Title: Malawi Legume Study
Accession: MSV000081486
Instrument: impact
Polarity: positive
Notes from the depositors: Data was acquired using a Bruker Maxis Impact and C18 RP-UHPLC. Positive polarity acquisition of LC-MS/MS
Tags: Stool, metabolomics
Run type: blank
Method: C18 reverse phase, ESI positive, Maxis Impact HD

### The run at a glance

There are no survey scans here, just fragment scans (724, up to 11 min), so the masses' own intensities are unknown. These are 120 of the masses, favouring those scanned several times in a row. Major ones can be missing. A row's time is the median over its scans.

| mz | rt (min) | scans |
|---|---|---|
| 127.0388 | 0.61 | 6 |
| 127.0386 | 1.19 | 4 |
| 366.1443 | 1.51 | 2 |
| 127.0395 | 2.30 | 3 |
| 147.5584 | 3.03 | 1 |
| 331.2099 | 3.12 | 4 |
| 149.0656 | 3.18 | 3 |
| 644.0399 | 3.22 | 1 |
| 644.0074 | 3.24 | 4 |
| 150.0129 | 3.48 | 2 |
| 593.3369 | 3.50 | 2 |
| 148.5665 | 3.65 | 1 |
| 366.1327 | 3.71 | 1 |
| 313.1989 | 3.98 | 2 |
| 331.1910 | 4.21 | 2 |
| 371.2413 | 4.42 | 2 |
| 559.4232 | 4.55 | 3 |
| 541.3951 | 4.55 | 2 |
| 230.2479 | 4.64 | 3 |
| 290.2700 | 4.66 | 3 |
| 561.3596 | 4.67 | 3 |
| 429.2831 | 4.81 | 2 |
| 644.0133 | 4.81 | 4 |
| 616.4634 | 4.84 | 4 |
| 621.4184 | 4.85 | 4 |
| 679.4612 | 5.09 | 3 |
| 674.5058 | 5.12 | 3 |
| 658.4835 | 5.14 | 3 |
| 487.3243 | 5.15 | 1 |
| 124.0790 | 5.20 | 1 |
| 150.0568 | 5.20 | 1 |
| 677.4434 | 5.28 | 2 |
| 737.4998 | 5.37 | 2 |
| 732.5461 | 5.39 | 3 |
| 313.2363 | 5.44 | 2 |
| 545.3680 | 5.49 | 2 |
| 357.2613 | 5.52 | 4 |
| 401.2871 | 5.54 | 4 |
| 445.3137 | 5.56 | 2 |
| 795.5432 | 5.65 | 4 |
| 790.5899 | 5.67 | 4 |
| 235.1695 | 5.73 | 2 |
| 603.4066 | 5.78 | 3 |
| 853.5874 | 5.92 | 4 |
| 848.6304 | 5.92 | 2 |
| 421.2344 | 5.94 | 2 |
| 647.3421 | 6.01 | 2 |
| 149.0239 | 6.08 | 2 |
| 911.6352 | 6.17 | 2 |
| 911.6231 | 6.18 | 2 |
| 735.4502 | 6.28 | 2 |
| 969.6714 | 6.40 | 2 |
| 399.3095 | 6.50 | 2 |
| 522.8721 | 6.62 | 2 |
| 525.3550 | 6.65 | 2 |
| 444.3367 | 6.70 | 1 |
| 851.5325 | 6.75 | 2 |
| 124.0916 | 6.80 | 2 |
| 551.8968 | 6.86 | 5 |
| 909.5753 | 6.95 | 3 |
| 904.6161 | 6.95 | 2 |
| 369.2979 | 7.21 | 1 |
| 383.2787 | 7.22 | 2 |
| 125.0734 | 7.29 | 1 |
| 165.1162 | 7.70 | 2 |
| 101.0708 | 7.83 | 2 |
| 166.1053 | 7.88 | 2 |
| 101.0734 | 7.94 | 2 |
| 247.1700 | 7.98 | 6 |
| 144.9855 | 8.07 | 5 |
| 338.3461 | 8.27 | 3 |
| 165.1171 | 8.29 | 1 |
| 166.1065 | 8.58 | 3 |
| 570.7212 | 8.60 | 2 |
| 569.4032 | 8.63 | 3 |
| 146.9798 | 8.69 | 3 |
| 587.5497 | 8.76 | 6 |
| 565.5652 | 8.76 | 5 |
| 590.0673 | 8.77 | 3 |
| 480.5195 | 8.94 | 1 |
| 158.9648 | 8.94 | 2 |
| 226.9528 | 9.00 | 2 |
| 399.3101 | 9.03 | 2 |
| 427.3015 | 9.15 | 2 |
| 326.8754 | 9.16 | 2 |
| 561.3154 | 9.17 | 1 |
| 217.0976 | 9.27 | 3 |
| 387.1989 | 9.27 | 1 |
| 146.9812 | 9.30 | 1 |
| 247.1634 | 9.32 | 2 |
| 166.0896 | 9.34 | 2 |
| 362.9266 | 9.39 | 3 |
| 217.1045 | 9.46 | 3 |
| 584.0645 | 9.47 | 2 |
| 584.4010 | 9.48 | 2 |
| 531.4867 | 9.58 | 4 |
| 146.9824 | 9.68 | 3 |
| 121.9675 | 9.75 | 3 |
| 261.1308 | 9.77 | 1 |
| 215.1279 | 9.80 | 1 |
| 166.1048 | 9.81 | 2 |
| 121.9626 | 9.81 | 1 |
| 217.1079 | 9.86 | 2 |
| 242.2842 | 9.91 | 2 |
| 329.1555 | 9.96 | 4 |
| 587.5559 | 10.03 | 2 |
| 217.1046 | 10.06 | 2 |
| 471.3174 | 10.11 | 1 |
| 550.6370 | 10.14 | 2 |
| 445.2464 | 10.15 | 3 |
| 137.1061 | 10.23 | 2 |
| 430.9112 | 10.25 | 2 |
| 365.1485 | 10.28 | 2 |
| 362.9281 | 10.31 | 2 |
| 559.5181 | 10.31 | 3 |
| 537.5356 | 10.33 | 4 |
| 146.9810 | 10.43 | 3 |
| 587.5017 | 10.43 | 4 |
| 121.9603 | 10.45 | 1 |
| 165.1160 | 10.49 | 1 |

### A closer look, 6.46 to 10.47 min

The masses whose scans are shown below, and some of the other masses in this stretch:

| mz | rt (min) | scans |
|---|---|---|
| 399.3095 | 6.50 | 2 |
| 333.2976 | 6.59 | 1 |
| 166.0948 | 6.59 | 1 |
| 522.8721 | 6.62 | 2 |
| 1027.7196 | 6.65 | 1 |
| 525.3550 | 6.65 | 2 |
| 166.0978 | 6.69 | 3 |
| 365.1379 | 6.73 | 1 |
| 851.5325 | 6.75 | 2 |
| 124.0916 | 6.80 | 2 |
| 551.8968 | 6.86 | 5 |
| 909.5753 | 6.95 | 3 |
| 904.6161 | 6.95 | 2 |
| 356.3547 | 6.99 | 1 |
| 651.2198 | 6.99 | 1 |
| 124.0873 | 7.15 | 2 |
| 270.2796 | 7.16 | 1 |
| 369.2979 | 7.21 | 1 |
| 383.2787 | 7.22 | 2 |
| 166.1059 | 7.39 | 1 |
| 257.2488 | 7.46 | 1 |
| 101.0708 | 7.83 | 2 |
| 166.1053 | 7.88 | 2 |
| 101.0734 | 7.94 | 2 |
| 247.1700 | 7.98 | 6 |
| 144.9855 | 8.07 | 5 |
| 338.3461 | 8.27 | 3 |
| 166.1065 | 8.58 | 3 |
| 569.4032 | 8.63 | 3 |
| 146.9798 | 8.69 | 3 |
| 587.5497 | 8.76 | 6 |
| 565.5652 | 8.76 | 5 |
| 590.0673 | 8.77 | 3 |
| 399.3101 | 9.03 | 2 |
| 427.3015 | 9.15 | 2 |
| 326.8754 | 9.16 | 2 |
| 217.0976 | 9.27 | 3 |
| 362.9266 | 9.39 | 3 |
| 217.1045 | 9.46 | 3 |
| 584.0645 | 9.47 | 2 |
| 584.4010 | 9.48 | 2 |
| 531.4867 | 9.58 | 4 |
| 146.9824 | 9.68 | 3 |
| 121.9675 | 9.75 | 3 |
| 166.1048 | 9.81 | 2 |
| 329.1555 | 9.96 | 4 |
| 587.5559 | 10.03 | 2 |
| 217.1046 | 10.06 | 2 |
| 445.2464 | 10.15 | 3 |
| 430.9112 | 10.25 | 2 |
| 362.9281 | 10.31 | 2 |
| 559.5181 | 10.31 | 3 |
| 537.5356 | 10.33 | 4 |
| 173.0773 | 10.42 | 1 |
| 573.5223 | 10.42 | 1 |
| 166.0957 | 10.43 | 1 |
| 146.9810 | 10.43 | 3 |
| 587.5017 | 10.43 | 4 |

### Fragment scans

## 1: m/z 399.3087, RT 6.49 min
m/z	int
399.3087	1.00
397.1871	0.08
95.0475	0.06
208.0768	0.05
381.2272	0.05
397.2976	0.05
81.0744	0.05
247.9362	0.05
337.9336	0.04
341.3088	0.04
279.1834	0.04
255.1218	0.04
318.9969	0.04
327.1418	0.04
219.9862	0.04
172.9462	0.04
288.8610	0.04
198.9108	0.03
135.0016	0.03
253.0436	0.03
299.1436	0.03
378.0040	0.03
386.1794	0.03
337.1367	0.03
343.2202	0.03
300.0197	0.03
Best ion formula, uncertain: C21H44NaO5+. This ion alone may not settle the call.

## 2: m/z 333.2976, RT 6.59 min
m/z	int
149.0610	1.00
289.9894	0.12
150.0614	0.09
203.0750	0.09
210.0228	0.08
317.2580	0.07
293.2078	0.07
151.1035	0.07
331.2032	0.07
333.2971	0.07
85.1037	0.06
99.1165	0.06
Best ion formula, uncertain: C19H41O4+. This scan alone may not settle the call.

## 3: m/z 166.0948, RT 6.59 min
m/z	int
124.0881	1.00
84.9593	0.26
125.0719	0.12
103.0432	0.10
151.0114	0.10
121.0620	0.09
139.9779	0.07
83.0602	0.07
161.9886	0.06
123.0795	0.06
By mass alone: 83.0602 C4H7N2+. No confident formula. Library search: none.

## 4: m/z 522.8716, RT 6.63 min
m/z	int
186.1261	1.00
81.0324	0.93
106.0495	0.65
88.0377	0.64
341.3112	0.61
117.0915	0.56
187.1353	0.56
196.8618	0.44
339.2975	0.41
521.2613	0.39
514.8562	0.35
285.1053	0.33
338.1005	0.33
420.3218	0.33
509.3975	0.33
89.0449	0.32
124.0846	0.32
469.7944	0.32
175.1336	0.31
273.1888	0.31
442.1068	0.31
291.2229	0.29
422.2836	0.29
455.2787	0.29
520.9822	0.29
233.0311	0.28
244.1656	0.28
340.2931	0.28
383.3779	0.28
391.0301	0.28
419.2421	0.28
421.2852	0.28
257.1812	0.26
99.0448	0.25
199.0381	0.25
By mass alone: 106.0495 C3H8NO3+, 99.0448 C5H7O2+. No confident formula. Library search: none.

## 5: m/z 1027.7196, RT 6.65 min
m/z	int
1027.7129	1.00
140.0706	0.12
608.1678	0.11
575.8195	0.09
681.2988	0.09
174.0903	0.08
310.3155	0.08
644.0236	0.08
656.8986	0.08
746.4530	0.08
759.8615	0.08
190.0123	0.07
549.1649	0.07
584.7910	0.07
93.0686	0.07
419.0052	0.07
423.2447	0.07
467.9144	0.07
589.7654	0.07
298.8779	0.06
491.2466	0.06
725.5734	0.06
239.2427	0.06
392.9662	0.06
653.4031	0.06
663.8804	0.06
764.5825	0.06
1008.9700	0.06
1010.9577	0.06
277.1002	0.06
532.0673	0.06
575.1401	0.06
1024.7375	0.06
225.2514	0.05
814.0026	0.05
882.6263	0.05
Best ion formula, uncertain: C51H104NaO18+. This ion alone may not settle the call.

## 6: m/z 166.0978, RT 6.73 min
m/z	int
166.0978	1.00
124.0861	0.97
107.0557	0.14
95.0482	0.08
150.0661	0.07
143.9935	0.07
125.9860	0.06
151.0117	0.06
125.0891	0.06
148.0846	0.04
Best ion formula, uncertain: C8H12N3O+. This scan alone may not settle the call.
Structure candidates for C8H11N3O [M+H]+, most likely first:
N-(4,6-dimethylpyrimidin-2-yl)acetamide, CC(=O)Nc1nc(C)cc(C)n1 0.20
not listed 0.80
Assigned peaks:
124.0861: C6H10N3+ (C2H2O lost)
150.0661: C7H8N3O+ (CH4 lost)
166.0978: C8H12N3O+ (precursor)

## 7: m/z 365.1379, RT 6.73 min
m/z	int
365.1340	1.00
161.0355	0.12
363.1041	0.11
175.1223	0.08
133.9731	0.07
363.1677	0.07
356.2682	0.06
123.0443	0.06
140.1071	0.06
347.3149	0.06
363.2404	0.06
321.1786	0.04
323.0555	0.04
Best ion formula, uncertain: C20H22NaO5+. This ion alone may not settle the call.

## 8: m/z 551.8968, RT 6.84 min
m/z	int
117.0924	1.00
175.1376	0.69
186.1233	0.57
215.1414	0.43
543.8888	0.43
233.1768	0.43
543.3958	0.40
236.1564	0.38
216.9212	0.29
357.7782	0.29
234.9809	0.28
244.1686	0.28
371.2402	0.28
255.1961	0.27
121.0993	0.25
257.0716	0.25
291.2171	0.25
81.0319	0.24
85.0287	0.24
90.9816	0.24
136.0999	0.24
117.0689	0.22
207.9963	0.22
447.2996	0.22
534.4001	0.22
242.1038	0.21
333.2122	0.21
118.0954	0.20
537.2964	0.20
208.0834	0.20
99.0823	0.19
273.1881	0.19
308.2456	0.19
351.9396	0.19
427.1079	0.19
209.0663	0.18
By mass alone: 117.0924 C6H13O2+, 85.0287 C4H5O2+. No confident formula. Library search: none.

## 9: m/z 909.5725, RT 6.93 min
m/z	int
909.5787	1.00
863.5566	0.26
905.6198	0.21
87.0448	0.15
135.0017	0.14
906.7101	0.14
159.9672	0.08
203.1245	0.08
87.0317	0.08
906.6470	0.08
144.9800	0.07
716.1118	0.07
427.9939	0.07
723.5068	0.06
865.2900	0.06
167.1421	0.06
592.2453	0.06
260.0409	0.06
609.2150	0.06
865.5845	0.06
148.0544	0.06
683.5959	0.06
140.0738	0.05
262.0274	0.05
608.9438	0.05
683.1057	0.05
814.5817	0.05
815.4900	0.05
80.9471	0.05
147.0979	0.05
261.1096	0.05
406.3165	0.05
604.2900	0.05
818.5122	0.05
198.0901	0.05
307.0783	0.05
Precursor loses CO2 to 865.5845, C3H9NO2 to 818.5122. By mass alone: 87.0448 C4H7O2+. No confident formula. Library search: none.

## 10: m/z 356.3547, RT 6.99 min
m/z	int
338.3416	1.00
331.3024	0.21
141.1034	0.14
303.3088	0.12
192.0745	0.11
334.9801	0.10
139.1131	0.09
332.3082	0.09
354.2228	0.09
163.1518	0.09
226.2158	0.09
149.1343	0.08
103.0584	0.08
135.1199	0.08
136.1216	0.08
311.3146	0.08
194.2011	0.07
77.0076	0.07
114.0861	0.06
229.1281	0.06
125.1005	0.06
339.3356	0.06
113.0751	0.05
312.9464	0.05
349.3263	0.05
Best ion formula, uncertain: C22H46NO2+.
Assigned peaks:
139.1131: C9H15O+
226.2158: C14H28NO+
338.3416: C22H44NO+ (H2O lost)

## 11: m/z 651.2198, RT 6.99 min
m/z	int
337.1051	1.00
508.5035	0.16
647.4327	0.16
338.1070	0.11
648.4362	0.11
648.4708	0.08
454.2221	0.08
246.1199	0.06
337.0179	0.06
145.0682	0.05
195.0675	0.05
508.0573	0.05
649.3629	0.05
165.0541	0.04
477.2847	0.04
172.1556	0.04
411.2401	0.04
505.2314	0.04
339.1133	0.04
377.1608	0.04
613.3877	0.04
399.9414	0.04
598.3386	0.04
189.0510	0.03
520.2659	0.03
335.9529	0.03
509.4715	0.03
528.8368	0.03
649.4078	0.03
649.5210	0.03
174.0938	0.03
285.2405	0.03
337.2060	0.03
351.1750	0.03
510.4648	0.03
Best ion formula, uncertain: C36H36NaO10+.
Assigned peaks:
165.0541: C9H9O3+
505.2314: C32H34NaO4+

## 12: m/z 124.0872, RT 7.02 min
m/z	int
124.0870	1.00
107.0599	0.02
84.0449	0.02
Ion C6H10N3+, likely [M+H]+ of C6H9N3; structure open. This scan alone may not settle the call.
Structure candidates for C6H9N3 [M+H]+, most likely first:
2-amino-4,6-dimethylpyrimidine, Cc1cc(C)nc(N)n1 0.26
benzene-1,3,5-triamine, Nc1cc(N)cc(N)c1 0.09
benzene-1,2,4-triamine, Nc1ccc(N)c(N)c1 0.03
not listed 0.62
Assigned peaks:
107.0599: C6H7N2+ (NH3 lost)
124.0870: C6H10N3+ (precursor)

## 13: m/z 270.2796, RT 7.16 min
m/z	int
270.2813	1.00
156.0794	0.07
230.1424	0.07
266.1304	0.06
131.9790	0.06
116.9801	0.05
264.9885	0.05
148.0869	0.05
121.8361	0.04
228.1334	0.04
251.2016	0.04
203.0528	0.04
Best ion formula, uncertain: C17H36NO+. This scan alone may not settle the call.

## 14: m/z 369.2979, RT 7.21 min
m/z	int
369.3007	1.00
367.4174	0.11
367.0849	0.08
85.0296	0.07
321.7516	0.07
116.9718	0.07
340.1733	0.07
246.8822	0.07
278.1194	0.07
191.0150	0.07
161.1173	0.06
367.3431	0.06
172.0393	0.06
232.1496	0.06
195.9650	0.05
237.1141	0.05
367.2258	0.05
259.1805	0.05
Best ion formula, uncertain: C22H41O4+. This scan alone may not settle the call.

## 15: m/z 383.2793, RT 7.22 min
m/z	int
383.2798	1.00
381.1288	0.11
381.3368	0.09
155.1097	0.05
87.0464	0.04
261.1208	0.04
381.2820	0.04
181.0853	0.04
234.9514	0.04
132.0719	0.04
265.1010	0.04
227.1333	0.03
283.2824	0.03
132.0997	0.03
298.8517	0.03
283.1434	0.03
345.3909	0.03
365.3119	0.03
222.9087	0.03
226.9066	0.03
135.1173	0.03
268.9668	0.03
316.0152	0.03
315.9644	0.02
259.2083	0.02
Best ion formula, uncertain: C22H39O5+. This scan alone may not settle the call.

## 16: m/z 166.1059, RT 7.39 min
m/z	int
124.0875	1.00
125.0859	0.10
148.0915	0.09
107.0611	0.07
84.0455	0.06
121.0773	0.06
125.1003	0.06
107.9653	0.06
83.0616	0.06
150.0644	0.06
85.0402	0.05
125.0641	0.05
By mass alone: 83.0616 C4H7N2+. No confident formula. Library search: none.

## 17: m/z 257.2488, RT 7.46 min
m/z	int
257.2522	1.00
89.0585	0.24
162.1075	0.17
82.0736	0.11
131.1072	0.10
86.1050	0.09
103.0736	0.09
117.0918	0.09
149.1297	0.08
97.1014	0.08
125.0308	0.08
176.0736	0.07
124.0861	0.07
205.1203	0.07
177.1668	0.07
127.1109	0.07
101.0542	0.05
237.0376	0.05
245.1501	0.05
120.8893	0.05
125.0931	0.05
By mass alone: 117.0918 C6H13O2+, 97.1014 C7H13+. No confident formula. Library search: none.

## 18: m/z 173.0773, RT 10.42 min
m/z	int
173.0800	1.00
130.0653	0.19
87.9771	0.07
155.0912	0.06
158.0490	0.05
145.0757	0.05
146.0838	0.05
No confident formula. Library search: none.

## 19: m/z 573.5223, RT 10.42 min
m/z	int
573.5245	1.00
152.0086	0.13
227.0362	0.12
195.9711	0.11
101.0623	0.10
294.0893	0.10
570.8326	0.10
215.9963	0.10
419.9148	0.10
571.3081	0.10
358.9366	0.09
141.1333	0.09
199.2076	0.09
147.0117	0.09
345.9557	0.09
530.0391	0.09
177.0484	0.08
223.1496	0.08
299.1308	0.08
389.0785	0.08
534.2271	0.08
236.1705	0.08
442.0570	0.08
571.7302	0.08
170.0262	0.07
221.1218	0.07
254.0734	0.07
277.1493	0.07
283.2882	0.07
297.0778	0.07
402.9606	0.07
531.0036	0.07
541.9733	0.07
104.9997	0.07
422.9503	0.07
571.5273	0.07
Best ion formula, uncertain: C36H70NaO3+. This ion alone may not settle the call.

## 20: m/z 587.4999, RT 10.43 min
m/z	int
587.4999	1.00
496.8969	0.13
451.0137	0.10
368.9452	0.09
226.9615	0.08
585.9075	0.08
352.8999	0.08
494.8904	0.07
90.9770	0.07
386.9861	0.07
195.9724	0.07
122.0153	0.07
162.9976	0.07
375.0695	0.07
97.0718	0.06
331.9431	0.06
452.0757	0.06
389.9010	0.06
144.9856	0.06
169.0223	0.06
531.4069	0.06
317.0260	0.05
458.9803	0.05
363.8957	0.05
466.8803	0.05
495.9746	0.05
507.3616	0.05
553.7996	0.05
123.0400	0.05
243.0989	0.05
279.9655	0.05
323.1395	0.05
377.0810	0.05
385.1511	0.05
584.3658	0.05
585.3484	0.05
Best ion formula, uncertain: C36H68NaO4+. This ion alone may not settle the call.

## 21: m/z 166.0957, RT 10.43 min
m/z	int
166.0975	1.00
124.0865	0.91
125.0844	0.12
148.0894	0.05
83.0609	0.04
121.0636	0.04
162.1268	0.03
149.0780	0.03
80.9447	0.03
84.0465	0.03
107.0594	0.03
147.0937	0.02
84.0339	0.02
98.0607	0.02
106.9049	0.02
Ion C8H12N3O+, likely [M+H]+ of C8H11N3O; structure open.
Structure candidates for C8H11N3O [M+H]+, most likely first:
CC(=O)Nc1ccc(C)c(N)n1 (in silico) 0.08
CC(=O)Nc1cc(C)cc(N)n1 (in silico) 0.04
CC(=O)Nc1nc(N)ccc1C (in silico) 0.03
not listed 0.85
Assigned peaks:
83.0609: C4H7N2+ (C4H5NO lost)
124.0865: C6H10N3+ (C2H2O lost)
166.0975: C8H12N3O+ (precursor)

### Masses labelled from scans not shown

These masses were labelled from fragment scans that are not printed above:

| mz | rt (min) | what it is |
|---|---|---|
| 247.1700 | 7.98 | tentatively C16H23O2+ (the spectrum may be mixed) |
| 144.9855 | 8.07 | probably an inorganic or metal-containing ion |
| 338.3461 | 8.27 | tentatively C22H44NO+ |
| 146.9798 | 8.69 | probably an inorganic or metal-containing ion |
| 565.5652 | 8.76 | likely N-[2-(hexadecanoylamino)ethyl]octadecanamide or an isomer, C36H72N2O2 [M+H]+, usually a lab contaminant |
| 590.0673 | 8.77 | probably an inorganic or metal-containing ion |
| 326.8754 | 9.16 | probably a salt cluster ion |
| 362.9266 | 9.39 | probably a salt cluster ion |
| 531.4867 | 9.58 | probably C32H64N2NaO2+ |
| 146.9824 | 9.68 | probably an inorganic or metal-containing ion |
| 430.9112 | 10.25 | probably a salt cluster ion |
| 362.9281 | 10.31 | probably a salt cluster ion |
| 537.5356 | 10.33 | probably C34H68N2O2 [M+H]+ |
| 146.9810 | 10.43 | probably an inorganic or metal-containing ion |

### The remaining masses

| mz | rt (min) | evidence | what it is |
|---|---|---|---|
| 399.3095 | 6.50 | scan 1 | tentatively C21H44NaO5+ |
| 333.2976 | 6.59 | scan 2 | tentatively C19H41O4+ |
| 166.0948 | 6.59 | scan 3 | not assigned |
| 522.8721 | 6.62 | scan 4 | not assigned |
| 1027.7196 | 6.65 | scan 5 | tentatively C51H104NaO18+ |
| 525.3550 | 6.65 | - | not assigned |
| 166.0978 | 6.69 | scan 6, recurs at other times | tentatively C8H12N3O+ (perhaps background, or a peak's tail) |
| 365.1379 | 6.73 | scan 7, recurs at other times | tentatively C20H22NaO5+ (perhaps background, or a peak's tail) |
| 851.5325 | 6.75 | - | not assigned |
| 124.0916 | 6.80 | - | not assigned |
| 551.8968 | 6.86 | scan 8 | not assigned |
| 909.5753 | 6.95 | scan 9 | not assigned |
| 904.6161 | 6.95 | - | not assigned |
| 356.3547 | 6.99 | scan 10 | tentatively C22H46NO2+ |
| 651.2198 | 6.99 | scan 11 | tentatively C36H36NaO10+ |
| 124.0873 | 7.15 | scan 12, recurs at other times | probably C6H9N3 [M+H]+ (perhaps background, or a peak's tail) |
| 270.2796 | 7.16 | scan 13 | tentatively C17H36NO+ |
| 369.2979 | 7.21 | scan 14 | tentatively C22H41O4+ |
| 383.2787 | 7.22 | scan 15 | tentatively C22H39O5+ |
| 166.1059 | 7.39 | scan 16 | not assigned |
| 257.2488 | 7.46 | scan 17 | not assigned |
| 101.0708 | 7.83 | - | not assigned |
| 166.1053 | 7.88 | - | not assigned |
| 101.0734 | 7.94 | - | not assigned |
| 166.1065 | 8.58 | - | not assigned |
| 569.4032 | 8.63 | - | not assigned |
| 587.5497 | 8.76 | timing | probably [M+Na]+ of the molecule that gives 565.5652 (likely N-[2-(hexadecanoylamino)ethyl]octadecanamide or an isomer), usually a lab contaminant |
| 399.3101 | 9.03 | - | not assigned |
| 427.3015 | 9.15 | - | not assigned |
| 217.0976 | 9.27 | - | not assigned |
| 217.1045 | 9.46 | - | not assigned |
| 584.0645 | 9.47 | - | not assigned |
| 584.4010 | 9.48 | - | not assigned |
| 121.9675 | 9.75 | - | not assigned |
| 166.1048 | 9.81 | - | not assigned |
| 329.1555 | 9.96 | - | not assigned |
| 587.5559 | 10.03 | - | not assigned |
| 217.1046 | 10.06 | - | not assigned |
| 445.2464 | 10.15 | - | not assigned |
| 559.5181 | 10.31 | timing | probably [M+Na]+ of the molecule that gives 537.5356 (C34H68N2O2) |
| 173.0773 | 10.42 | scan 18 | not assigned |
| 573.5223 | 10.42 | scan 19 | tentatively C36H70NaO3+ |
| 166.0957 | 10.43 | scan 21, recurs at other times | probably C8H11N3O [M+H]+ (perhaps background, or a peak's tail) |
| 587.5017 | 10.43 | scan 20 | tentatively C36H68NaO4+ |

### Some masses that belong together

- At 8.76 min, 2 masses probably come from one molecule, likely N-[2-(hexadecanoylamino)ethyl]octadecanamide or an isomer (C36H72N2O2), usually a lab contaminant: 565.5652 [M+H]+ and 587.5497 [M+Na]+.
- At 10.33 min, 2 masses probably come from one molecule, C34H68N2O2: 537.5356 [M+H]+ and 559.5181 [M+Na]+.